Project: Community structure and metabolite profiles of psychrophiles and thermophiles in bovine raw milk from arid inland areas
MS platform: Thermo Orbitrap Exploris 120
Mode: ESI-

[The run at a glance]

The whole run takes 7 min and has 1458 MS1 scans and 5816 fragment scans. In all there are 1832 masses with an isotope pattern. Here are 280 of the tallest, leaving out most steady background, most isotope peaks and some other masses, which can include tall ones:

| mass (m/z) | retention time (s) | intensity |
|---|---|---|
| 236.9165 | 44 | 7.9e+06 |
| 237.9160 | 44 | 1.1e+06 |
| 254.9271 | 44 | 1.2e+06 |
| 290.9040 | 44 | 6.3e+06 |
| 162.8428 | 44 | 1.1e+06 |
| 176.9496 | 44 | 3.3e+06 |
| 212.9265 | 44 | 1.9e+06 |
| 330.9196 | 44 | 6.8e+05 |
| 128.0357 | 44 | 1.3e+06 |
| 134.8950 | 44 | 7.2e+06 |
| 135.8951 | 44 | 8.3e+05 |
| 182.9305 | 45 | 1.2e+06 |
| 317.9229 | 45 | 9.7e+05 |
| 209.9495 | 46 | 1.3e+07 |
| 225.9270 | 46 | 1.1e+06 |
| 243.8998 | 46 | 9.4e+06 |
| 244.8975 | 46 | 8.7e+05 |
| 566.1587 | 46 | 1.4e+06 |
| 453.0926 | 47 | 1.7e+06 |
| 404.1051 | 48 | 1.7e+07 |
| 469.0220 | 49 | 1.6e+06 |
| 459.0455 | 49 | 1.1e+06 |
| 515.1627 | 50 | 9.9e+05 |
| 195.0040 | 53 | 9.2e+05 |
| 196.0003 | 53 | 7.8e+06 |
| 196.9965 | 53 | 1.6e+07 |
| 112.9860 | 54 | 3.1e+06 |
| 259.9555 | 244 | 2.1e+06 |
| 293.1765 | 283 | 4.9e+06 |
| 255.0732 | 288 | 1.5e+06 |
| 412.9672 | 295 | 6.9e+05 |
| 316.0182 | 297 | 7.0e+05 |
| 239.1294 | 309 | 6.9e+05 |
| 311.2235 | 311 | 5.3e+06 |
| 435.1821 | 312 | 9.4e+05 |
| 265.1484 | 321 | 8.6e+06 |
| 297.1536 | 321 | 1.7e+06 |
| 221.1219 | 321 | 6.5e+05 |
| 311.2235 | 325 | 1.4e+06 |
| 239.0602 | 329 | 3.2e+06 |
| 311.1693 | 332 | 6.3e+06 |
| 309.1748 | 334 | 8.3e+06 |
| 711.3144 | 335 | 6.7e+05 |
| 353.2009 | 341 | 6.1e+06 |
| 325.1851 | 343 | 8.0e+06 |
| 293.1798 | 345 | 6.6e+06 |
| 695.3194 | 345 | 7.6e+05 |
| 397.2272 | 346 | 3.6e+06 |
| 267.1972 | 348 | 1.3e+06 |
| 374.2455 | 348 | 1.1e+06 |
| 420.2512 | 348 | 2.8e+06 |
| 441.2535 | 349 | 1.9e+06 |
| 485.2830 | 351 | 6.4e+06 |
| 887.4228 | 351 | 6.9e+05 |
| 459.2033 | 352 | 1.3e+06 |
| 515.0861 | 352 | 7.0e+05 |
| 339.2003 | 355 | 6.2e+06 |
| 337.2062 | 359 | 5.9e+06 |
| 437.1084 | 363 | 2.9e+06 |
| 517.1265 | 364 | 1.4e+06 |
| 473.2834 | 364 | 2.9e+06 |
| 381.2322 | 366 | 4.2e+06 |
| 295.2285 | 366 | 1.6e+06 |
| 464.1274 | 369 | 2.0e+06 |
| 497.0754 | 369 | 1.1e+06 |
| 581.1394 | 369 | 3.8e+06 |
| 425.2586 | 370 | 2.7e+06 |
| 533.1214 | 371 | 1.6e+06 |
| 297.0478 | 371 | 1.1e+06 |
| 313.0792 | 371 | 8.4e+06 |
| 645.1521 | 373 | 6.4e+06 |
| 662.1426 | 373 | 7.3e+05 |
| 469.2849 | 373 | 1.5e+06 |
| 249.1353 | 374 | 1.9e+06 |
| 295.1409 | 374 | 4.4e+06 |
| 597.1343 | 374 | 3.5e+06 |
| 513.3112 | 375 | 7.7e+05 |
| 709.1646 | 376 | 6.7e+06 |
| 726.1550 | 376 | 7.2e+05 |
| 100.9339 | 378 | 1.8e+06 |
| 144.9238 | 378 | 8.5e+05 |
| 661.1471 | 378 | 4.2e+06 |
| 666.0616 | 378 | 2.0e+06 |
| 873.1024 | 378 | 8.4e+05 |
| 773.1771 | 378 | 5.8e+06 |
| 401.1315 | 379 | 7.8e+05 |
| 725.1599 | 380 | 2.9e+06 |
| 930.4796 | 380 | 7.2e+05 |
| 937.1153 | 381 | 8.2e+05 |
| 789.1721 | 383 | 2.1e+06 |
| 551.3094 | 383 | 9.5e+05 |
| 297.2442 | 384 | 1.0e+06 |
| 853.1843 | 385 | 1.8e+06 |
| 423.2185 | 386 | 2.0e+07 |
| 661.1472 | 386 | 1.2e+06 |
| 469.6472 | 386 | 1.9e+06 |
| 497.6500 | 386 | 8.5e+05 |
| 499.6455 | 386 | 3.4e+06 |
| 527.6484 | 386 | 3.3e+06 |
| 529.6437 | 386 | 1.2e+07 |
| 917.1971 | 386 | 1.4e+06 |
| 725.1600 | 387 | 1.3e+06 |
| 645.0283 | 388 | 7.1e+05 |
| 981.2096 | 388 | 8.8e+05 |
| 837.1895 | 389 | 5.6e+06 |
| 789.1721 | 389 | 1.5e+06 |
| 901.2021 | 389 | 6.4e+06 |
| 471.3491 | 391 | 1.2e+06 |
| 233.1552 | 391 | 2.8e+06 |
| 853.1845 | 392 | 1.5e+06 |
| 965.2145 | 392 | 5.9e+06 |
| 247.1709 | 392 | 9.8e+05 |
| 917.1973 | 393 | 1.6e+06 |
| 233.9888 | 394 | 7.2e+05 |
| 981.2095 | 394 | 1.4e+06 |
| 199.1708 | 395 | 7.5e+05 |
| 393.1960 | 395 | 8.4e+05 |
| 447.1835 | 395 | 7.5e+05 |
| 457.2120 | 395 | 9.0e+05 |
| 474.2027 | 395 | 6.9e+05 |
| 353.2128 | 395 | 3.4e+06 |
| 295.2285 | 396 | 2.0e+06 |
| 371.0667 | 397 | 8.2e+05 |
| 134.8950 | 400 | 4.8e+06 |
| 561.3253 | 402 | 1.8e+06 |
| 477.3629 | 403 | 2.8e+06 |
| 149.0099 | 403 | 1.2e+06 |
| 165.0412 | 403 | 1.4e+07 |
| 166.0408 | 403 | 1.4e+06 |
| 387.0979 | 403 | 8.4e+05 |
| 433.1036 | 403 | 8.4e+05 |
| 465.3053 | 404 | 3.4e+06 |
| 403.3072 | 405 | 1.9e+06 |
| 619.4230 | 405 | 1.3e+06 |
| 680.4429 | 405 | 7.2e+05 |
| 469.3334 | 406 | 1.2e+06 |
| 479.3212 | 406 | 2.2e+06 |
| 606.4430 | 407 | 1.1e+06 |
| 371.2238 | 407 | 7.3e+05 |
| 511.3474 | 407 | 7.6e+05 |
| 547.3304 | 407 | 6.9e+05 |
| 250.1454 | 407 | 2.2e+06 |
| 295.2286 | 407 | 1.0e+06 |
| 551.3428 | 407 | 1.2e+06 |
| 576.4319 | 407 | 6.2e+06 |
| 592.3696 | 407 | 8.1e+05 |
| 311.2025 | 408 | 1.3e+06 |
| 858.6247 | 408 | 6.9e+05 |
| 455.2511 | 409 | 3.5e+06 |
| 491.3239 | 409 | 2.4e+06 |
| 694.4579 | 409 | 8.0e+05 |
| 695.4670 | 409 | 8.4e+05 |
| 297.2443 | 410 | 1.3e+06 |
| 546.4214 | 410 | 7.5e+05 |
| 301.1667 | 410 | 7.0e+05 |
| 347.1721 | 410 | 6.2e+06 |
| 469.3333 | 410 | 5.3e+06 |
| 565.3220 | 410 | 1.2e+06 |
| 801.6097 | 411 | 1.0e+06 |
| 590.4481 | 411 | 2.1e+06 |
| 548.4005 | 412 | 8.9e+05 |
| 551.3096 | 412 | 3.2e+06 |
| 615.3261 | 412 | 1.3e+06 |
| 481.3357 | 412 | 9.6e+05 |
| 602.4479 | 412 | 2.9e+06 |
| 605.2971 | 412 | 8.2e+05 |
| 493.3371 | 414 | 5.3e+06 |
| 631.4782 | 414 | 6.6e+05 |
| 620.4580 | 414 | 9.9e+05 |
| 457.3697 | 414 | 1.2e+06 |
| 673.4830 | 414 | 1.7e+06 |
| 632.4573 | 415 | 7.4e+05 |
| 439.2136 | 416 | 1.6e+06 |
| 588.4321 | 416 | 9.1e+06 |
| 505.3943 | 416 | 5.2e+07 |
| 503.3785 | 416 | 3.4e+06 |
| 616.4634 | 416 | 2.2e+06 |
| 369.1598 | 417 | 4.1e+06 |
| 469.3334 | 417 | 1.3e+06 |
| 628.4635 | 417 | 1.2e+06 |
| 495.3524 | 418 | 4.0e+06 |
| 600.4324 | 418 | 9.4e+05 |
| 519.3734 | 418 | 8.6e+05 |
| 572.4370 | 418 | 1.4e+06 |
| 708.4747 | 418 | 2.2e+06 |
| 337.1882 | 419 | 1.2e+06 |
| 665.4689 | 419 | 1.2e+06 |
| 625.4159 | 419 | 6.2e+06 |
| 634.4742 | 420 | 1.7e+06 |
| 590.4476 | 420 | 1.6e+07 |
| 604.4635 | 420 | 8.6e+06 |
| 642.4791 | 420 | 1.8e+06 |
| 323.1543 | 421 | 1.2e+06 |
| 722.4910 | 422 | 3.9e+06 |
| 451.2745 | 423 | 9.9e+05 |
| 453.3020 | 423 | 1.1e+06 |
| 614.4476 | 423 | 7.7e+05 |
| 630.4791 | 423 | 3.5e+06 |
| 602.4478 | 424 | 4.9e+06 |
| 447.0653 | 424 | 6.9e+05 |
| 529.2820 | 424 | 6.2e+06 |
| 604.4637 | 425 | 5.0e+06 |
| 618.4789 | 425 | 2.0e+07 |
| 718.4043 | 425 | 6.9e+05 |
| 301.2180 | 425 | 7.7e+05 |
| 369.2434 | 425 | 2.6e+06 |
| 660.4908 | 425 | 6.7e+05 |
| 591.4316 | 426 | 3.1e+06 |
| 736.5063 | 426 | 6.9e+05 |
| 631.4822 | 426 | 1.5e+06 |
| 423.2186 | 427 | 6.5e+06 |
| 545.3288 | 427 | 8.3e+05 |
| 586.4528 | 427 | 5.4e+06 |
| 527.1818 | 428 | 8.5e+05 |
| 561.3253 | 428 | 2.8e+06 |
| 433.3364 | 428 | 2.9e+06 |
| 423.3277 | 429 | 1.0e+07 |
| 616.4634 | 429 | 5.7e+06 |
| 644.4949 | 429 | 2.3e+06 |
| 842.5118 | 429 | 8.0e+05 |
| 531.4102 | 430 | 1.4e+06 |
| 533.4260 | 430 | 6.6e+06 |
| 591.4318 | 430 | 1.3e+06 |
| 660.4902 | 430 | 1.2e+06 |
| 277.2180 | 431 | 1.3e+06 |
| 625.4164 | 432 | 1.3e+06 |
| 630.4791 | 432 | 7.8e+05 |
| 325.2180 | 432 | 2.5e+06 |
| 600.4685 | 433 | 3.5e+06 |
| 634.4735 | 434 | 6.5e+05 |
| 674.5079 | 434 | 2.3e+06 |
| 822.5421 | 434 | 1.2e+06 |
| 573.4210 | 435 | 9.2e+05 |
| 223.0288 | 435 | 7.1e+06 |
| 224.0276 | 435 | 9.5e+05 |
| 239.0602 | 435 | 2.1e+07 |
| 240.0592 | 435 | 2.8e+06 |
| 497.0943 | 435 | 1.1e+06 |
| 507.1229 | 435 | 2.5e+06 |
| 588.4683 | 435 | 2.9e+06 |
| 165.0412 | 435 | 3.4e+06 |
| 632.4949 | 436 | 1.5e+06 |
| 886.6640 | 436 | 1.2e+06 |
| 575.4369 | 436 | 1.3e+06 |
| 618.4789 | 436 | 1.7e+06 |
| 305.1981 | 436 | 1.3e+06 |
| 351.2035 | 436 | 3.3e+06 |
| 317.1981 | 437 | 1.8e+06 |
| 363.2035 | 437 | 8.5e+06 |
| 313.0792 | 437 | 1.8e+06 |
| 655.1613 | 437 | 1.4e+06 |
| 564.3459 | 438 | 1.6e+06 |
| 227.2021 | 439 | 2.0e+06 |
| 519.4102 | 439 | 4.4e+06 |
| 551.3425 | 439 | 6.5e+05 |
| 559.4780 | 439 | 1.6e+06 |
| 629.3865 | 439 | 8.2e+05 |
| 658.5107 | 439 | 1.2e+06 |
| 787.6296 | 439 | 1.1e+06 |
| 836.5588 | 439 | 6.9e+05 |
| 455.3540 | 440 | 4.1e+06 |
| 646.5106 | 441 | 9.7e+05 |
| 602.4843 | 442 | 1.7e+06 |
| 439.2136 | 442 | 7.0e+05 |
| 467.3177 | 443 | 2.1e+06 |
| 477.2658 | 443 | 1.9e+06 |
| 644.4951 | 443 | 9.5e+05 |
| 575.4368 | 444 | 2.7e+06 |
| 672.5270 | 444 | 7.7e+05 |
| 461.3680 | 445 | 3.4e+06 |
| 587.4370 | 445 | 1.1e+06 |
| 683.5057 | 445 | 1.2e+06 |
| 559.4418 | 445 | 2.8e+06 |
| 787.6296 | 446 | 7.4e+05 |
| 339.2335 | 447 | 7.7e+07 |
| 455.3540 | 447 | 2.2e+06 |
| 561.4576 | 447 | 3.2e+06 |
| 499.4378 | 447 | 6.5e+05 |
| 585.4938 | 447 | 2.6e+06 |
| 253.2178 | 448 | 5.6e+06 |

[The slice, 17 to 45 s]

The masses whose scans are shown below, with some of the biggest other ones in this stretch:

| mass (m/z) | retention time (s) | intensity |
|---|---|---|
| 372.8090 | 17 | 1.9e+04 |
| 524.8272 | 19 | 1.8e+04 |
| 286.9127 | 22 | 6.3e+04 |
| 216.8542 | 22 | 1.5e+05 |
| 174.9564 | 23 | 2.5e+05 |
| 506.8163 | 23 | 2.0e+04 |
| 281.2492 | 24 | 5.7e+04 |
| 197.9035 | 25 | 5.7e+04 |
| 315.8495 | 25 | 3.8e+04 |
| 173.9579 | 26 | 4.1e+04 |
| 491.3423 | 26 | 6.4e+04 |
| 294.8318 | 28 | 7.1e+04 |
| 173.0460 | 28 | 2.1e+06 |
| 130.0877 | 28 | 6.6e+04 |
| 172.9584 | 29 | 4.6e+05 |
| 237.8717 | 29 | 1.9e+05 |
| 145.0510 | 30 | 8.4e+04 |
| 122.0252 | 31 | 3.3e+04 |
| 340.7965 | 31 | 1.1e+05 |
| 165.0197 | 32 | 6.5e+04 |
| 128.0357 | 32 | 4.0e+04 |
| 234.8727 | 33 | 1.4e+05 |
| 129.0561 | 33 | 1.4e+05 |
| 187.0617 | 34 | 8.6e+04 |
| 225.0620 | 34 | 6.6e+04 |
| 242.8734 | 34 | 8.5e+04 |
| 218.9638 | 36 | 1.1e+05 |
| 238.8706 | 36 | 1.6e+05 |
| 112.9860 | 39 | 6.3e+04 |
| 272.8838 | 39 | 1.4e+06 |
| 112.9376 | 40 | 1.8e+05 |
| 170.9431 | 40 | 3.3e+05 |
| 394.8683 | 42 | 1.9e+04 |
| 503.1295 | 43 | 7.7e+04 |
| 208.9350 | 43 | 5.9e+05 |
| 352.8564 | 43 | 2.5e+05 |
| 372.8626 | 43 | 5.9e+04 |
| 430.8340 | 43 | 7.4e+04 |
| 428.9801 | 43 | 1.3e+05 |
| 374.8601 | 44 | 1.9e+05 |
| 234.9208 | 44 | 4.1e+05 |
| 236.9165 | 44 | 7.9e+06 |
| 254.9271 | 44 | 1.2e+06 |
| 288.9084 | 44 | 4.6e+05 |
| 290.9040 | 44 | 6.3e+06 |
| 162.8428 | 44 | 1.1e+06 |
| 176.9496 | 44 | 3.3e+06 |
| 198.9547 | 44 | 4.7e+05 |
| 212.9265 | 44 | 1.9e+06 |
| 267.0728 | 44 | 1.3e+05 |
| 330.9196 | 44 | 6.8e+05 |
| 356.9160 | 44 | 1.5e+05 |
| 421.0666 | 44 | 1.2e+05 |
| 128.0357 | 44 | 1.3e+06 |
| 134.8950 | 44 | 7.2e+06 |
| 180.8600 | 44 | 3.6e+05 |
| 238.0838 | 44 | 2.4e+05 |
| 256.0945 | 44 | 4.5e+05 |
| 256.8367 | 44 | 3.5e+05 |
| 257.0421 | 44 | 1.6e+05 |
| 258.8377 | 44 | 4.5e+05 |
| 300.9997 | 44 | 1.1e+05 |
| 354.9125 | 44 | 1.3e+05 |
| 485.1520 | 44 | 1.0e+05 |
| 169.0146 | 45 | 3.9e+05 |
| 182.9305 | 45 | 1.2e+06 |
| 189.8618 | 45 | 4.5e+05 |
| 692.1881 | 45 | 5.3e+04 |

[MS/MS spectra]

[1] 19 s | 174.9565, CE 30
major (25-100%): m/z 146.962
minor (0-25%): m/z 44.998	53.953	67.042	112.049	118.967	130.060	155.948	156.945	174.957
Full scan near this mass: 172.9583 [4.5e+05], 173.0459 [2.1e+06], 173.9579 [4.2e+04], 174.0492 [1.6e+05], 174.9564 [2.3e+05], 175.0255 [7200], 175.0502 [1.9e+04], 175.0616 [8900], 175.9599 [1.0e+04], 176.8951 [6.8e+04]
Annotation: Neutral losses: H2O to 156.945, CO to 146.962.

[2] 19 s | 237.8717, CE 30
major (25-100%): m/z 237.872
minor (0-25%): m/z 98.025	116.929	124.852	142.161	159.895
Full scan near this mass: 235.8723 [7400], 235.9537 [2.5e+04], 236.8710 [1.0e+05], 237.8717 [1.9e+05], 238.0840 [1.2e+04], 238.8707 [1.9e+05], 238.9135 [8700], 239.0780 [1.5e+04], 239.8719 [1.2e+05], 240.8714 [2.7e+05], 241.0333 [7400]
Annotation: Likely inorganic or metal-containing ion. A better scan would help confirm this. Estimated probability 0.78.

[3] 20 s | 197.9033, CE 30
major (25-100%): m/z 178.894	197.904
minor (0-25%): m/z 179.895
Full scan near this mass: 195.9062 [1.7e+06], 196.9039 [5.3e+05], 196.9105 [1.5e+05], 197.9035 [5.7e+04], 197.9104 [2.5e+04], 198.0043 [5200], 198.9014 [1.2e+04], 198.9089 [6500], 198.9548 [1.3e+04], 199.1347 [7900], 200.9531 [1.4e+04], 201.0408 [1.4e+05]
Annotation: Likely inorganic or metal-containing ion. A better scan would help confirm this. Estimated probability 0.78.

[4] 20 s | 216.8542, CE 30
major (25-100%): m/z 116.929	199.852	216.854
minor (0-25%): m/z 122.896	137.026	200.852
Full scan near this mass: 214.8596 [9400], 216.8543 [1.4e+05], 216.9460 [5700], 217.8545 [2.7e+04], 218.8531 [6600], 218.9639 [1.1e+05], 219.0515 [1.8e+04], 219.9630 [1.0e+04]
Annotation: Likely inorganic or metal-containing ion. Estimated probability 0.80.

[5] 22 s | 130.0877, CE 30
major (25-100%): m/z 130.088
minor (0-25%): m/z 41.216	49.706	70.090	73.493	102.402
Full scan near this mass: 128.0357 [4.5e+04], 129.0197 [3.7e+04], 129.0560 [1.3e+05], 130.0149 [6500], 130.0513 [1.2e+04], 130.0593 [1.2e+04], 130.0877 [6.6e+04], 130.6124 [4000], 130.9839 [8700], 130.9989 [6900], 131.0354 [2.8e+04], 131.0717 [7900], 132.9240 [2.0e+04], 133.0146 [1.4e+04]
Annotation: Composition C6H12NO2-; not identified further. A better scan would help confirm this.

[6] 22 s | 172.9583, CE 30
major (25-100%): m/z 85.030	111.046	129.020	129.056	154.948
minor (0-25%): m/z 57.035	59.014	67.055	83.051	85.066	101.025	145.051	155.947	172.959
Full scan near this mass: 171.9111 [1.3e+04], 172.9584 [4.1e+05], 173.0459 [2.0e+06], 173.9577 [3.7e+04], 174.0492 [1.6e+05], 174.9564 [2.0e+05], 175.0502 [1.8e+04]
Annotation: Neutral losses: H2O to 154.948. The spectrum may be mixed.

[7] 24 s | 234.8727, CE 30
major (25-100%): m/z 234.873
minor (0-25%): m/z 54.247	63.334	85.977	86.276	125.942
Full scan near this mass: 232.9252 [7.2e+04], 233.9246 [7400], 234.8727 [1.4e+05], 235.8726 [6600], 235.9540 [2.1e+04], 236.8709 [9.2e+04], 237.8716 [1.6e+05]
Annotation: Likely inorganic or metal-containing ion. A better scan would help confirm this. Estimated probability 0.78.

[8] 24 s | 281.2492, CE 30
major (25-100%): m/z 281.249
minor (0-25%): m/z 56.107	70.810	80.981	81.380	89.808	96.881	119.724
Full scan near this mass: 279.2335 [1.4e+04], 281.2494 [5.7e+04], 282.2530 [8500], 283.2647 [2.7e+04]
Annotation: Composition C18H33O2-; not identified further. A better scan would help confirm this.

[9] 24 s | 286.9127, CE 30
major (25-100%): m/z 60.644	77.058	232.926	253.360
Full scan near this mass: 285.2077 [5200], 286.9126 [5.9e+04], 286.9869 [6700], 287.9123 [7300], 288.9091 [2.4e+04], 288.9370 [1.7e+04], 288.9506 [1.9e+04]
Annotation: Likely inorganic or metal-containing ion. A better scan would help confirm this. Estimated probability 0.78.

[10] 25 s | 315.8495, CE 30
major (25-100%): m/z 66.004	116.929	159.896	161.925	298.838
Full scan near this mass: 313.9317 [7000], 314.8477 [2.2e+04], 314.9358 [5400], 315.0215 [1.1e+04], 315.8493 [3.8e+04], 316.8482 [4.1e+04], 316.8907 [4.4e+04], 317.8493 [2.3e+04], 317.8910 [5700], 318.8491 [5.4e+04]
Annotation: Likely inorganic or metal-containing ion. Estimated probability 0.65.

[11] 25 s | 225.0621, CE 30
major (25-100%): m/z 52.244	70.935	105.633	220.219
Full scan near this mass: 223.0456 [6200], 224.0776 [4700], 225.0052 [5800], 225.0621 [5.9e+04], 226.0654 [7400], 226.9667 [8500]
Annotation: Composition C7H13O8-; not identified further. Another ion of the same compound would help confirm this. Some main peaks are unassigned, so the spectrum may be mixed.

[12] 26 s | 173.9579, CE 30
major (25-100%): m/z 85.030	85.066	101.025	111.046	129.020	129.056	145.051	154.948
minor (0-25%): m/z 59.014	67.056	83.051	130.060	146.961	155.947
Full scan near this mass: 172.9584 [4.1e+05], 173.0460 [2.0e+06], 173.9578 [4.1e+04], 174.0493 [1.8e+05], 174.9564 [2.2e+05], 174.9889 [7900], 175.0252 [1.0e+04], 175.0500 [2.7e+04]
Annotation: Not annotated. The spectrum may be mixed.

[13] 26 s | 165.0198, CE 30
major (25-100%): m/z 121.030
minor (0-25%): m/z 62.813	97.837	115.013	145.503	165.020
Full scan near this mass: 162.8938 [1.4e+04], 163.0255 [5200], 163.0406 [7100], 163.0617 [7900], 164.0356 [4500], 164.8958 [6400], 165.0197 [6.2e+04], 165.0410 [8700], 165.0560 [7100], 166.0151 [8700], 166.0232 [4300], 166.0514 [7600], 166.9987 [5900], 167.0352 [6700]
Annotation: Likely formula C8H6O4 ([M-H]-, ion C8H5O4-). A better scan would help confirm this. Estimated probability 0.89.
Peaks: m/z 121.030 C7H5O2- (CO2 lost); m/z 165.020 precursor

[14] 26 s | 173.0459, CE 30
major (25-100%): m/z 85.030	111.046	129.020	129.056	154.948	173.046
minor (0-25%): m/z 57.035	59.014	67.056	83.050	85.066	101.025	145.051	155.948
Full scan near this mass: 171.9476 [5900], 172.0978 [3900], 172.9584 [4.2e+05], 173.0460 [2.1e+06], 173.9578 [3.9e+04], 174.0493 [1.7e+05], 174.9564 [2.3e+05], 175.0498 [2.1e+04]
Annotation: Likely formula C7H10O5 ([M-H]-, ion C7H9O5-). Estimated probability 0.99.
Peaks: m/z 57.035 C3H5O- (C4H4O4 lost); m/z 59.014 C2H3O2- (C5H6O3 lost); m/z 67.056 C5H7- (C2H2O5 lost); m/z 83.050 C5H7O- (C2H2O4 lost); m/z 85.030 C4H5O2- (C3H4O3 lost); m/z 85.066 C5H9O- (C2O4 lost); m/z 101.025 C4H5O3- (C3H4O2 lost); m/z 111.046 C6H7O2- (CH2O3 lost); m/z 129.020 C5H5O4- (C2H4O lost); m/z 129.056 C6H9O3- (CO2 lost); m/z 145.051 C6H9O4- (CO lost); m/z 173.046 precursor
Chance of each structure for C7H10O5 [M-H]-: 2-Oxoheptanedioic acid, O=C(O)CCCCC(=O)C(=O)O: 30%; C=C(C(=O)O)C(O)CCC(=O)O (in silico): 5%; 2-(2-oxoethyl)pentanedioic acid, O=CCC(CCC(=O)O)C(=O)O: 4%; O=C(O)CCC1OC(=O)CC1O (in silico): 3%; other: 58%

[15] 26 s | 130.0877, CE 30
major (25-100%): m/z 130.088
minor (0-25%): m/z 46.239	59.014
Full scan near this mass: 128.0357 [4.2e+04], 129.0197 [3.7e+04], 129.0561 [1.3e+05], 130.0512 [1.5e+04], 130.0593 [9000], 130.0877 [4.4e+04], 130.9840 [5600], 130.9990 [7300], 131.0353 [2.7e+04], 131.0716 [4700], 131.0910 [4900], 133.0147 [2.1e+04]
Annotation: Likely formula C6H13NO2 ([M-H]-, ion C6H12NO2-). A better scan would help confirm this. Estimated probability 0.74.
Peaks: m/z 59.014 C2H3O2- (C4H9N lost); m/z 130.088 precursor
Chance of each structure for C6H13NO2 [M-H]-: beta-Homovaline, CC(C)C(N)CC(=O)O: 12%; 3-Aminocaproic acid, CCCC(N)CC(=O)O: 3%; other: 85%

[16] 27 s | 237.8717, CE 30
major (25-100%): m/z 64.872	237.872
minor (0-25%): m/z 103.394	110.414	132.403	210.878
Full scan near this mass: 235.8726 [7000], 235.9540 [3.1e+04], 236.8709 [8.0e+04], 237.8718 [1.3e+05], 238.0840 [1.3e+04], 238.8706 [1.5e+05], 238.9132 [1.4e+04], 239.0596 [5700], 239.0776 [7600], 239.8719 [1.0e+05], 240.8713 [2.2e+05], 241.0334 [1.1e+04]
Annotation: Likely inorganic or metal-containing ion. A better scan would help confirm this. Estimated probability 0.78.

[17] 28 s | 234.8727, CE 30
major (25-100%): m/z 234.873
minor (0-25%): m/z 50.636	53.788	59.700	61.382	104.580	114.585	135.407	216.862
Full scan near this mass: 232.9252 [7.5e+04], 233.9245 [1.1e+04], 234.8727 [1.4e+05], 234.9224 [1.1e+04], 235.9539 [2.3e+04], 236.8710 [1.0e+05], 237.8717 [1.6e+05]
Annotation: Likely inorganic or metal-containing ion. A better scan would help confirm this. Estimated probability 0.78.

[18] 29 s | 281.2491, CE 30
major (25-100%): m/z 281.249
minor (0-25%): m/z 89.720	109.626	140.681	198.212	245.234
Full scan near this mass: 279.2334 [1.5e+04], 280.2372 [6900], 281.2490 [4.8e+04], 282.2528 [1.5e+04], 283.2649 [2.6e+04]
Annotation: Composition C18H33O2-; not identified further. A better scan would help confirm this.

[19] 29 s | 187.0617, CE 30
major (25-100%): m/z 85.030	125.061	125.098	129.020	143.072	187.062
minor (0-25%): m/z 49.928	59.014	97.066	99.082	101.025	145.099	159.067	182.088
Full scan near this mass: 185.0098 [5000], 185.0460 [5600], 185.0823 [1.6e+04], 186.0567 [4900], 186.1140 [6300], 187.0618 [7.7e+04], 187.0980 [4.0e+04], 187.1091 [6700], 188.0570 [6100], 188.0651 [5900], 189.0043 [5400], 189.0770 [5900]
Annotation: Likely formula C8H12O5 ([M-H]-, ion C8H11O5-). Estimated probability 0.78.
Peaks: m/z 59.014 C2H3O2- (C6H8O3 lost); m/z 85.030 C4H5O2- (C4H6O3 lost); m/z 97.066 C6H9O- (C2H2O4 lost); m/z 99.082 C6H11O- (C2O4 lost); m/z 101.025 C4H5O3- (C4H6O2 lost); m/z 125.061 C7H9O2- (CH2O3 lost); m/z 129.020 C5H5O4- (C3H6O lost); m/z 143.072 C7H11O3- (CO2 lost); m/z 159.067 C7H11O4- (CO lost); m/z 187.062 precursor
Chance of each structure for C8H12O5 [M-H]-: 5-ethyl-5-hydroxy-2,2-dimethyl-1,3-dioxane-4,6-dione, CCC1(O)C(=O)OC(C)(C)OC1=O: 17%; 3-(2,2-dimethyl-5-oxo-1,3-dioxolan-4-yl)propanoic acid, CC1(C)OC(=O)C(CCC(=O)O)O1: 11%; other: 72%

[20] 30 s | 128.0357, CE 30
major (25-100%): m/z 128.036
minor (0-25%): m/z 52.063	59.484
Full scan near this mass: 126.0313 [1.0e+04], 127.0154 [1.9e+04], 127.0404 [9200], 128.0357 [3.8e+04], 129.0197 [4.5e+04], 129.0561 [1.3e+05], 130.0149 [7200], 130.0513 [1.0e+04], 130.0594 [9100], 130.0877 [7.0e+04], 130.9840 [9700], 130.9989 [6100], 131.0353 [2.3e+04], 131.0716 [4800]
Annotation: Best ion formula, uncertain: C5H6NO3-. A better scan would help confirm this.

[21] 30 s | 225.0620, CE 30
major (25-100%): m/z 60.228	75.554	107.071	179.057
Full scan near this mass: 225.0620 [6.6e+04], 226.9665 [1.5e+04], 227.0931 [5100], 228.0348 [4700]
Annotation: Composition C7H13O8-; not identified further. A better scan would help confirm this. Estimated probability 0.95.
Peaks: m/z 107.071 C4H11O3- (C3H2O5 lost); m/z 179.057 C6H11O6- (CH2O2 lost)

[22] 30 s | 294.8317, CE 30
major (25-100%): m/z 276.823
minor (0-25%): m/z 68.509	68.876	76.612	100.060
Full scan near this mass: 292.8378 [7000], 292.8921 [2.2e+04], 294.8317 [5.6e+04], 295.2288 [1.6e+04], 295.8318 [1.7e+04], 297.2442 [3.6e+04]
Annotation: Likely inorganic or metal-containing ion. A better scan would help confirm this. Estimated probability 0.78.

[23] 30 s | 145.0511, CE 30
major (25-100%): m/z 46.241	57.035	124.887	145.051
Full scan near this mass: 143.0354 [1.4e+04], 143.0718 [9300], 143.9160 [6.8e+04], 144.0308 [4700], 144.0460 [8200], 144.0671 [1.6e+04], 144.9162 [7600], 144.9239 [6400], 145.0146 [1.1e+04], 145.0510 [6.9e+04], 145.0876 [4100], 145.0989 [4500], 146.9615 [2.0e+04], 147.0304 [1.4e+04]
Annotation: Composition C6H9O4-; not identified further. A better scan would help confirm this.

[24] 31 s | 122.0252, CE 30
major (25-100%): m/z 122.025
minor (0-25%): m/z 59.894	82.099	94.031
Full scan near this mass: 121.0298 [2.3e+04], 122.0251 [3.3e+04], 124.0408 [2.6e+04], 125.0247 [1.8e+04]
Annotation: Likely formula C6H5NO2 ([M-H]-, ion C6H4NO2-).

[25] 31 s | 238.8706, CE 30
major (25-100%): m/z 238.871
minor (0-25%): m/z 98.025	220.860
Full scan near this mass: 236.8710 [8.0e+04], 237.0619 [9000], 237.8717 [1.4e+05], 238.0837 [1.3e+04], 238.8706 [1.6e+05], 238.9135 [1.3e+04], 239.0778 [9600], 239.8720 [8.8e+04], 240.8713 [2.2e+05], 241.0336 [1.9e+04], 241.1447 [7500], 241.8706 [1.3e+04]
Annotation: Likely inorganic or metal-containing ion. A better scan would help confirm this. Estimated probability 0.78.

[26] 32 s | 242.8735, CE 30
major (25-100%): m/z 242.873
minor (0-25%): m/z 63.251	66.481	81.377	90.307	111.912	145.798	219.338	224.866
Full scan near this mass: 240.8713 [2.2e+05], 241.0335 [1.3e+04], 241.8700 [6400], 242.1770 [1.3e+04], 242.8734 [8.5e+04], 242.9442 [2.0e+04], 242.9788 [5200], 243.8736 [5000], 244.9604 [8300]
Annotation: Likely inorganic or metal-containing ion. A better scan would help confirm this. Estimated probability 0.78.

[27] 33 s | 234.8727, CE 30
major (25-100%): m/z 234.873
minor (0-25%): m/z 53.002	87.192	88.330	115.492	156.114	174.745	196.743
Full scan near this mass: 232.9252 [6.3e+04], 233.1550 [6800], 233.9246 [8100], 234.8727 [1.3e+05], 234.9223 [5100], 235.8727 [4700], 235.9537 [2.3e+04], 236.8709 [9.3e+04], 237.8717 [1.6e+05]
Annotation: Likely inorganic or metal-containing ion. A better scan would help confirm this. Estimated probability 0.78.

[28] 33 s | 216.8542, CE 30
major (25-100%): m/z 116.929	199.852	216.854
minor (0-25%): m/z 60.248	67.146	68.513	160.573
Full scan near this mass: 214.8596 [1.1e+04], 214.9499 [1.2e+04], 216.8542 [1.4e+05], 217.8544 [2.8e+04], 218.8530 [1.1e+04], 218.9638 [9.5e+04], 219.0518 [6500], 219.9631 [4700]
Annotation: Likely inorganic or metal-containing ion. Estimated probability 0.80.

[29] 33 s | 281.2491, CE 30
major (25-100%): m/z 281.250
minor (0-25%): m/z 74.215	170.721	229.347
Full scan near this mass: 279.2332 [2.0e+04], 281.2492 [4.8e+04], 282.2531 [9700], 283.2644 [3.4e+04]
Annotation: Composition C18H33O2-; not identified further. A better scan would help confirm this.

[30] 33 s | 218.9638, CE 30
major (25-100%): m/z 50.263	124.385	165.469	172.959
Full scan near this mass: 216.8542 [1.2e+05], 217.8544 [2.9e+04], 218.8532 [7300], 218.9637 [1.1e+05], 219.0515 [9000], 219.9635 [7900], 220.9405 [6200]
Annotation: Likely inorganic or metal-containing ion. A better scan would help confirm this. Estimated probability 0.78.

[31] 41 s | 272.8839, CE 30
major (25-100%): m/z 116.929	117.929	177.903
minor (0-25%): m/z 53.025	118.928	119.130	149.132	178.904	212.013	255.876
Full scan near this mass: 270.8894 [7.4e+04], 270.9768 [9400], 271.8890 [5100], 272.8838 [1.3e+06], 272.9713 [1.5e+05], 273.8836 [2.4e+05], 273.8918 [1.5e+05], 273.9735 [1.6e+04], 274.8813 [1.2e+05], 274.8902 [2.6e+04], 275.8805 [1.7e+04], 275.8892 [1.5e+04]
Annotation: Likely inorganic or metal-containing ion. Estimated probability 0.80.

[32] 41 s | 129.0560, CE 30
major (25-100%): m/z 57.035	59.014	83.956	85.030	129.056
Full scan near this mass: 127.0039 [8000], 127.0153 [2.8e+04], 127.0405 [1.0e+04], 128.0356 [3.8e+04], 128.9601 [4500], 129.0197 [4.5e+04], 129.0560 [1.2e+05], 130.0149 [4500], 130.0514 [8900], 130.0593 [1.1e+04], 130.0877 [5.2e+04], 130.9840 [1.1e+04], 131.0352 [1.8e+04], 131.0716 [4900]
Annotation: Likely formula C6H10O3 ([M-H]-, ion C6H9O3-). Estimated probability 0.73.
Peaks: m/z 57.035 C3H5O- (C3H4O2 lost); m/z 59.014 C2H3O2- (C4H6O lost); m/z 85.030 C4H5O2- (C2H4O lost); m/z 129.056 precursor

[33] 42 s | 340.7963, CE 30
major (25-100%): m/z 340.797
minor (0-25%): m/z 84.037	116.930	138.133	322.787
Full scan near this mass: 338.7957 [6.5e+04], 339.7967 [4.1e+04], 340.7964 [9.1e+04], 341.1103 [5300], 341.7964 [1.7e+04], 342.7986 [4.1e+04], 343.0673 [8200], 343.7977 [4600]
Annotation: Likely inorganic or metal-containing ion. A better scan would help confirm this. Estimated probability 0.78.

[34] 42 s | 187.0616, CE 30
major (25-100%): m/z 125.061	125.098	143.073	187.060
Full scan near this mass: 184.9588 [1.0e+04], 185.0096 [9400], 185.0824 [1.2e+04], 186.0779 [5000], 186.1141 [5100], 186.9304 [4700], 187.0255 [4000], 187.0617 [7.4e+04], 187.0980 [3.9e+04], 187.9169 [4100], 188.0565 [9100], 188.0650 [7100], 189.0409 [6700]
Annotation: Likely formula C8H12O5 ([M-H]-, ion C8H11O5-). A better scan would help confirm this. Estimated probability 0.79.
Peaks: m/z 125.061 C7H9O2- (CH2O3 lost); m/z 143.073 C7H11O3- (CO2 lost); m/z 187.060 precursor
Chance of each structure for C8H12O5 [M-H]-: CC1(C)OC2C(=O)OC(CO)C2O1: 25%; CC1(C)OCC2OC(=O)C(O)C2O1: 7%; CC1(C)OC2COC(=O)C(O)C2O1: 7%; other: 61%

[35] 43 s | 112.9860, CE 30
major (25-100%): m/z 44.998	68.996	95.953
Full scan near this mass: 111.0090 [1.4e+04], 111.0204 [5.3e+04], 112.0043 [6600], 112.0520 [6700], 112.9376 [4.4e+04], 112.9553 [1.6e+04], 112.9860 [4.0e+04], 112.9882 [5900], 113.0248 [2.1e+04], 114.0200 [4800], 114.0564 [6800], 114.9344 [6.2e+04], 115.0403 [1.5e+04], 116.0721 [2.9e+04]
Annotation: Composition C2F3O2-; not identified further. The spectrum may be mixed.

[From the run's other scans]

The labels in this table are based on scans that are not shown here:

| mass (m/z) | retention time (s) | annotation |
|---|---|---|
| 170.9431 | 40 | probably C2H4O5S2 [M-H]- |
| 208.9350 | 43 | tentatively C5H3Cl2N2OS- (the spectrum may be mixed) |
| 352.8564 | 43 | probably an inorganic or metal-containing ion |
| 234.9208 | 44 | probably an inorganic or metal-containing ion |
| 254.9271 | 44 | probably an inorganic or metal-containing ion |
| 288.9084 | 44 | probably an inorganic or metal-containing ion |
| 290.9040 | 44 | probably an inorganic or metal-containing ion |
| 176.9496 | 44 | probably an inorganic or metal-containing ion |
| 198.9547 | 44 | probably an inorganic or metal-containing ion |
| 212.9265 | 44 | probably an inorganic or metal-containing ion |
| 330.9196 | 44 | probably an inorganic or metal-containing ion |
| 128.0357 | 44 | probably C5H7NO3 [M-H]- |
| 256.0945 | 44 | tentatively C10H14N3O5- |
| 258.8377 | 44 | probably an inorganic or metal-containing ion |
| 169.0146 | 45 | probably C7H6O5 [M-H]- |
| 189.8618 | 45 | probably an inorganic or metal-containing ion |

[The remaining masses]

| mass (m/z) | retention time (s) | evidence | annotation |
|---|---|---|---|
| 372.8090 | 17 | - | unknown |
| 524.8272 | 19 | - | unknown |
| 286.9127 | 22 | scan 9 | probably an inorganic or metal-containing ion |
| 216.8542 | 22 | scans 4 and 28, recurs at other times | probably an inorganic or metal-containing ion (perhaps background, or a peak's tail) |
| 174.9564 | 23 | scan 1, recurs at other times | unknown (perhaps background, or a peak's tail) |
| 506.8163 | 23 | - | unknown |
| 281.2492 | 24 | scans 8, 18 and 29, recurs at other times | probably C18H33O2- (perhaps background, or a peak's tail) |
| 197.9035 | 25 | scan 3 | probably an inorganic or metal-containing ion |
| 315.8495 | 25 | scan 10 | probably an inorganic or metal-containing ion |
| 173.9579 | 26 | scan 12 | unknown |
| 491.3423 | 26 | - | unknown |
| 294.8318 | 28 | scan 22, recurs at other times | probably an inorganic or metal-containing ion (perhaps background, or a peak's tail) |
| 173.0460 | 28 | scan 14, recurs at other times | probably C7H10O5 [M-H]- (perhaps background, or a peak's tail) |
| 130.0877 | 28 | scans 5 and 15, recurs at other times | probably C6H13NO2 [M-H]- (perhaps background, or a peak's tail) |
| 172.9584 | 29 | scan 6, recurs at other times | unknown (perhaps background, or a peak's tail) |
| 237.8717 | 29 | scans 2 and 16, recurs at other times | probably an inorganic or metal-containing ion (perhaps background, or a peak's tail) |
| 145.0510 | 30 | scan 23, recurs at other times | probably C6H9O4- (perhaps background, or a peak's tail) |
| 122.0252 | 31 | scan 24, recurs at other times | probably C6H5NO2 [M-H]- (perhaps background, or a peak's tail) |
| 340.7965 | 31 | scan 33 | probably an inorganic or metal-containing ion |
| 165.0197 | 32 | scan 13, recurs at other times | probably C8H6O4 [M-H]- (perhaps background, or a peak's tail) |
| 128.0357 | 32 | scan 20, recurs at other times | tentatively C5H6NO3- (perhaps background, or a peak's tail) |
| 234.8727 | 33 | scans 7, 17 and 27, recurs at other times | probably an inorganic or metal-containing ion (perhaps background, or a peak's tail) |
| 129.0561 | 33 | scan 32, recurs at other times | probably C6H10O3 [M-H]- (perhaps background, or a peak's tail) |
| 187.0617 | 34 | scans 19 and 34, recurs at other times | probably C8H12O5 [M-H]- (perhaps background, or a peak's tail) |
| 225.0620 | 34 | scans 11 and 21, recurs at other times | probably C7H13O8- (the spectrum may be mixed) (perhaps background, or a peak's tail) |
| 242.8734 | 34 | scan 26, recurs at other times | probably an inorganic or metal-containing ion (perhaps background, or a peak's tail) |
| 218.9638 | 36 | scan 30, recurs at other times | probably an inorganic or metal-containing ion (perhaps background, or a peak's tail) |
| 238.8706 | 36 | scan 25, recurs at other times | probably an inorganic or metal-containing ion (perhaps background, or a peak's tail) |
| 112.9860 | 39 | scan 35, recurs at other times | probably C2F3O2- (the spectrum may be mixed) (perhaps background, or a peak's tail) |
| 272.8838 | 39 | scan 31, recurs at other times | probably an inorganic or metal-containing ion (perhaps background, or a peak's tail) |
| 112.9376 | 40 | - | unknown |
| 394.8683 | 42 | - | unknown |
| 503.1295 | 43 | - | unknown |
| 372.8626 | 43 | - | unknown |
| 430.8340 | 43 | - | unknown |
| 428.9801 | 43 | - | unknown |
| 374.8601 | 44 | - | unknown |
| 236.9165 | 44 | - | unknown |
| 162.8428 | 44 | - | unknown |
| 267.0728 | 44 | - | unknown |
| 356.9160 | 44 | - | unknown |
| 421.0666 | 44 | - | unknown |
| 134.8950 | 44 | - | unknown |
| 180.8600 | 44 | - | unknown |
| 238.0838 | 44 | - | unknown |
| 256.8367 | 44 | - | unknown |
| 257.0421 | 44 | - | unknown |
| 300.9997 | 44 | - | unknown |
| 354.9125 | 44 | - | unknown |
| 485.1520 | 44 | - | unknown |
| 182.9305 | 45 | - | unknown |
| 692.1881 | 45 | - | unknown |